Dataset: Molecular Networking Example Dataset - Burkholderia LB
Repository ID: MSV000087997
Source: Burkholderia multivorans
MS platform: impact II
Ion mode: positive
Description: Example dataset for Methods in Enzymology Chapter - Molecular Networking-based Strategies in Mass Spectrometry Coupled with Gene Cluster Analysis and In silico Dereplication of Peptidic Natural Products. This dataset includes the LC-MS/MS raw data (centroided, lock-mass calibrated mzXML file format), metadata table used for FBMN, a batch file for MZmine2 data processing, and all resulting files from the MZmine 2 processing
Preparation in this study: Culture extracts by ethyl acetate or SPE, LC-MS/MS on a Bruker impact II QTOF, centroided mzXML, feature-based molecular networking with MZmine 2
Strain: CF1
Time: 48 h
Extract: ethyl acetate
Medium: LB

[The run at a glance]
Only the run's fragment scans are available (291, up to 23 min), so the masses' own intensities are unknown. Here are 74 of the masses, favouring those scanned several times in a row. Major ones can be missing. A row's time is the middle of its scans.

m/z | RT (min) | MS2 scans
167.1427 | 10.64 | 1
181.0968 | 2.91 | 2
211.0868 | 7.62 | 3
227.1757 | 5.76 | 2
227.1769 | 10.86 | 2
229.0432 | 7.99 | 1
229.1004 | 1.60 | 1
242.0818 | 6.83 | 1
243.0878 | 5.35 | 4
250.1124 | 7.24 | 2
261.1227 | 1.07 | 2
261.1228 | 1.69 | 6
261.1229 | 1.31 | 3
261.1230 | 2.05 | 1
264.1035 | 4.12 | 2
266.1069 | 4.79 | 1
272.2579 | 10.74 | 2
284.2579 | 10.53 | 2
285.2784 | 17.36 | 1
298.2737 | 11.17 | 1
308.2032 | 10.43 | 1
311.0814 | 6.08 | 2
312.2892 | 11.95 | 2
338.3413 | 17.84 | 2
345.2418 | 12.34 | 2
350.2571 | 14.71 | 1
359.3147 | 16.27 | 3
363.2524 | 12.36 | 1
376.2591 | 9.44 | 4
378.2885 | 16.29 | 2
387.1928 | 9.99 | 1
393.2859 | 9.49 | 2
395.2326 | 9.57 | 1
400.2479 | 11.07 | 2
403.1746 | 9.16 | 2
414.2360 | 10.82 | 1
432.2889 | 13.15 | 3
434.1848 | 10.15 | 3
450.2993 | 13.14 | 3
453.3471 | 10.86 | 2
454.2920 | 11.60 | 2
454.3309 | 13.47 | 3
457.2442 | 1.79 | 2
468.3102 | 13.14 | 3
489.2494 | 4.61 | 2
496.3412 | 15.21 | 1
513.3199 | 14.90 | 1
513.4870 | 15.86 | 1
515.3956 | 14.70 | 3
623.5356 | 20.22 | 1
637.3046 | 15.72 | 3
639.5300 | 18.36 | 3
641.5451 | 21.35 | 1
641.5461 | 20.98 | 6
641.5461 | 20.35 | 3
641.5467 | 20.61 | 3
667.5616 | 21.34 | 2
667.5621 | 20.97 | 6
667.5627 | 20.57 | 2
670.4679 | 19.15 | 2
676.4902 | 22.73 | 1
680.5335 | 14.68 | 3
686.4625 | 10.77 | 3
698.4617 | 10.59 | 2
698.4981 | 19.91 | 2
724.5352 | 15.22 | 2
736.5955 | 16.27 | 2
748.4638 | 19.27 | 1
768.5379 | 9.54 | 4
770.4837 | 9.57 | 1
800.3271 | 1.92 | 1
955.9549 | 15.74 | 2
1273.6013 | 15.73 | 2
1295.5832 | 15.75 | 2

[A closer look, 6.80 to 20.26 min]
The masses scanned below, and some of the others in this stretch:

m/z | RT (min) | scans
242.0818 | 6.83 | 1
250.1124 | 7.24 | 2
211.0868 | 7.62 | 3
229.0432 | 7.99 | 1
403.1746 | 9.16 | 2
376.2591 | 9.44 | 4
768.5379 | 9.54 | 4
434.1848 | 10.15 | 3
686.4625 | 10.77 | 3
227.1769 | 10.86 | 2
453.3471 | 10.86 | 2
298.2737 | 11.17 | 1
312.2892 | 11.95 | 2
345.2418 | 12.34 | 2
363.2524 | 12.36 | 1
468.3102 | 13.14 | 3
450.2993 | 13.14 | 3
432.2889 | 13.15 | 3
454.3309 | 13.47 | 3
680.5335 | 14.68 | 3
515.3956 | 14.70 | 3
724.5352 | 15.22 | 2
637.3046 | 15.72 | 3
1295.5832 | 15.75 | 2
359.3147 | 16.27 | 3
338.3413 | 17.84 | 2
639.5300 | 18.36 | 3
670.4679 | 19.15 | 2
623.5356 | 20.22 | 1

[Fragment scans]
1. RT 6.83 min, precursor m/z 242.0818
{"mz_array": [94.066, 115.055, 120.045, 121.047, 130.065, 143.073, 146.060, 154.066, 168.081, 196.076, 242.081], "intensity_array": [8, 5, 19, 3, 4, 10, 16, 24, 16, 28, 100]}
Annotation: Ion formula probably C14H12NO3+. Confidence 0.70.
Fragment ions: m/z 242.081 C14H12NO3+ precursor; m/z 196.076 C13H10NO+ loss of CH2O2; m/z 168.081 C12H10N+ loss of C2H2O3; m/z 154.066 C11H8N+ loss of C3H4O3; m/z 146.060 C9H8NO+ loss of C5H4O2; m/z 130.065 C9H8N+; m/z 120.045 C7H6NO+; m/z 115.055 C9H7+; m/z 94.066 C6H8N+

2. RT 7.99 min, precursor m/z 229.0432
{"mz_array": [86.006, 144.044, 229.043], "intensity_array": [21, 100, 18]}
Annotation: Likely formula C12H8N2OS ([M+H]+, ion C12H9N2OS+). Confidence 0.99.
Fragment ions: m/z 229.043 C12H9N2OS+ precursor; m/z 144.044 C9H6NO+ loss of C3H3NS; m/z 86.006 C3H4NS+

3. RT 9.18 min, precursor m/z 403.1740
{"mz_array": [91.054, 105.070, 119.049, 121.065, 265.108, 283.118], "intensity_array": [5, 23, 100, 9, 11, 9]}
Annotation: Likely formula C22H26O7 ([M+H]+, ion C22H27O7+). Confidence 0.95.
Fragment ions: m/z 283.118 C14H19O6+; m/z 265.108 C14H17O5+; m/z 121.065 C8H9O+; m/z 119.049 C8H7O+; m/z 105.070 C8H9+; m/z 91.054 C7H7+
Ranked candidates for C22H26O7 [M+H]+: Cc1ccc(C2OC3COC(c4ccc(CO)cc4)OC3C(C(O)CO)O2)cc1 (in silico) 0.06; Cc1ccc(C2OCC3OC(c4ccc(CO)cc4)OC(C(O)CO)C3O2)cc1 (in silico) 0.04; Cc1ccc(C(=O)OCC(O)C(O)C(O)C2COC(c3ccc(C)cc3)O2)cc1 (in silico) 0.04; something else 0.86

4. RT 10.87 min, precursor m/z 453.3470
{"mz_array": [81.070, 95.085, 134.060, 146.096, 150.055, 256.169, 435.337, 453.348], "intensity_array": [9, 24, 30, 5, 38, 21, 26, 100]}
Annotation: Composition C29H45N2O2+; not identified further. Confidence 0.98.
Fragment ions: m/z 453.348 C29H45N2O2+ precursor; m/z 435.337 C29H43N2O+ loss of H2O; m/z 256.169 C17H22NO+; m/z 150.055 C8H8NO2+; m/z 146.096 C10H12N+; m/z 134.060 C8H8NO+; m/z 95.085 C7H11+; m/z 81.070 C6H9+

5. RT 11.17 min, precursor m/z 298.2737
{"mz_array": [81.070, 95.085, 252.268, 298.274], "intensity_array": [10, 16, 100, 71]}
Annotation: Likely formula C18H35NO2 ([M+H]+, ion C18H36NO2+). Confidence 0.93.
Fragment ions: m/z 298.274 C18H36NO2+ precursor; m/z 252.268 C17H34N+ loss of CH2O2; m/z 95.085 C7H11+; m/z 81.070 C6H9+
Ranked candidates for C18H35NO2 [M+H]+: 2-aminooctadec-9-enoic acid, CCCCCCCCC=CCCCCCCC(N)C(=O)O 0.41; 6-dodecylpiperidine-2-carboxylic acid, CCCCCCCCCCCCC1CCCC(C(=O)O)N1 0.06; something else 0.53

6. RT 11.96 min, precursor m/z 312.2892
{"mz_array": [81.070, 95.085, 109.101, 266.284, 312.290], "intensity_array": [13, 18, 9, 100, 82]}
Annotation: Likely formula C19H37NO2 ([M+H]+, ion C19H38NO2+). Confidence 0.94.
Fragment ions: m/z 312.290 C19H38NO2+ precursor; m/z 266.284 C18H36N+ loss of CH2O2; m/z 109.101 C8H13+; m/z 95.085 C7H11+; m/z 81.070 C6H9+

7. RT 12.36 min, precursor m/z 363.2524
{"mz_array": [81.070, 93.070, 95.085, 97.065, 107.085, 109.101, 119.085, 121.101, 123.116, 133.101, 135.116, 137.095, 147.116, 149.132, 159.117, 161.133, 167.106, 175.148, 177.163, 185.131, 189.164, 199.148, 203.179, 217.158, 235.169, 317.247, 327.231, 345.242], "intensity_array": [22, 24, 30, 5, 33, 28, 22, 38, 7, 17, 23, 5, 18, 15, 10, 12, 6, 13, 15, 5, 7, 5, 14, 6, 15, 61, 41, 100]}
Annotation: Composition C22H35O4+; not identified further. Confidence 0.99.
Fragment ions: m/z 345.242 C22H33O3+ loss of H2O; m/z 327.231 C22H31O2+ loss of 2 H2O; m/z 317.247 C21H33O2+ loss of CH2O2; m/z 235.169 C15H23O2+; m/z 217.158 C15H21O+; m/z 203.179 C15H23+; m/z 199.148 C15H19+; m/z 189.164 C14H21+; m/z 185.131 C14H17+; m/z 177.163 C13H21+; m/z 175.148 C13H19+; m/z 167.106 C10H15O2+; m/z 161.133 C12H17+; m/z 159.117 C12H15+; m/z 149.132 C11H17+; m/z 147.116 C11H15+; m/z 137.095 C9H13O+; m/z 135.116 C10H15+; m/z 133.101 C10H13+; m/z 123.116 C9H15+; m/z 121.101 C9H13+; m/z 119.085 C9H11+; m/z 109.101 C8H13+; m/z 107.085 C8H11+; m/z 97.065 C6H9O+; m/z 95.085 C7H11+; m/z 93.070 C7H9+; m/z 81.070 C6H9+

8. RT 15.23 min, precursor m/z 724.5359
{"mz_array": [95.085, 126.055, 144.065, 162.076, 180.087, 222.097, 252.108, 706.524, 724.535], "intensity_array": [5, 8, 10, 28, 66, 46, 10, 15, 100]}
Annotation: Likely formula C41H73NO9 ([M+H]+, ion C41H74NO9+). Confidence 0.97.
Fragment ions: m/z 724.535 C41H74NO9+ precursor; m/z 706.524 C41H72NO8+ loss of H2O; m/z 252.108 C9H18NO7+; m/z 222.097 C8H16NO6+; m/z 180.087 C6H14NO5+; m/z 162.076 C6H12NO4+; m/z 144.065 C6H10NO3+; m/z 126.055 C6H8NO2+; m/z 95.085 C7H11+
Ranked candidates for C41H73NO9 [M+H]+: Bacteriohopanepentol ether, CC(CC(O)C(O)C(O)C(O)COC1C(N)C(O)C(O)C1(O)CO)C1CCC2(C)C1CCC1(C)C2CCC2C3(C)CCCC(C)(C)C3CCC21C 0.24; something else 0.76

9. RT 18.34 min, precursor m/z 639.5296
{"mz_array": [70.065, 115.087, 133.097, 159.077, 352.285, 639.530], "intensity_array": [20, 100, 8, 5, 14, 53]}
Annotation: Likely formula C37H70N2O6 ([M+H]+, ion C37H71N2O6+). Confidence 0.90.
Fragment ions: m/z 639.530 C37H71N2O6+ precursor; m/z 352.285 C21H38NO3+; m/z 159.077 C6H11N2O3+; m/z 133.097 C5H13N2O2+; m/z 115.087 C5H11N2O+; m/z 70.065 C4H8N+

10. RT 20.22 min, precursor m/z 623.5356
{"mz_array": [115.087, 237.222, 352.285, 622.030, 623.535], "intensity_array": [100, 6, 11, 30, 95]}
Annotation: Likely formula C37H70N2O5 ([M+H]+, ion C37H71N2O5+). Confidence 0.98. Class: Carboxylic acids and derivatives.
Fragment ions: m/z 623.535 C37H71N2O5+ precursor; m/z 352.285 C21H38NO3+; m/z 237.222 C16H29O+; m/z 115.087 C5H11N2O+

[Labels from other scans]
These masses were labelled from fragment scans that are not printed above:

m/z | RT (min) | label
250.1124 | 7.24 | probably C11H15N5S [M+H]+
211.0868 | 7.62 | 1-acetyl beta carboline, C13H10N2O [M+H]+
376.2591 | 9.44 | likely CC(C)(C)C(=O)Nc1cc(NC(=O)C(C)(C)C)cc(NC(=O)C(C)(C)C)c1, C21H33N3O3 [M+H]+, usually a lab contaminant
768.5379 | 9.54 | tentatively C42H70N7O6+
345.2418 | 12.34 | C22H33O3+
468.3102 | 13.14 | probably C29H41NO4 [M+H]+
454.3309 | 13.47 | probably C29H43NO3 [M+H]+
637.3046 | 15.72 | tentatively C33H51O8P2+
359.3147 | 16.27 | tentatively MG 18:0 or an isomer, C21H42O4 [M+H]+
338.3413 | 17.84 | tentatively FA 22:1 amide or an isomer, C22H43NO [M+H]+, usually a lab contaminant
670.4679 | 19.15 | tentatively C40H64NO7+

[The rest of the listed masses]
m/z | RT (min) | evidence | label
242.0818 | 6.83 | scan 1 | tentatively C14H12NO3+
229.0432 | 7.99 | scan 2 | probably C12H8N2OS [M+H]+
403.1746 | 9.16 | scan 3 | probably C22H26O7 [M+H]+
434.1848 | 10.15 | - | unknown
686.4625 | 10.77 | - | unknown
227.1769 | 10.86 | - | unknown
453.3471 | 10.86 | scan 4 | C29H45N2O2+
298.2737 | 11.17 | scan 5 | probably C18H35NO2 [M+H]+
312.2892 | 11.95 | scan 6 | probably C19H37NO2 [M+H]+
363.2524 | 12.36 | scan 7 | C22H35O4+
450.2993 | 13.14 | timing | probably [M+H-H2O]+ of the molecule that gives 468.3102 (C29H41NO4)
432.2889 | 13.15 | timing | probably [M+H-2H2O]+ of the molecule that gives 468.3102 (C29H41NO4)
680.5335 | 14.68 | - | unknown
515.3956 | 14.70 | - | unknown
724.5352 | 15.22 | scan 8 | probably C41H73NO9 [M+H]+
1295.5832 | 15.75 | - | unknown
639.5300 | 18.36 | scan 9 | probably C37H70N2O6 [M+H]+
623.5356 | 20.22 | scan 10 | probably C37H70N2O5 [M+H]+

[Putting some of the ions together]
- At 13.14 min, 3 masses probably come from one molecule, C29H41NO4: 468.3102 [M+H]+, 450.2993 [M+H-H2O]+ and 432.2889 [M+H-2H2O]+.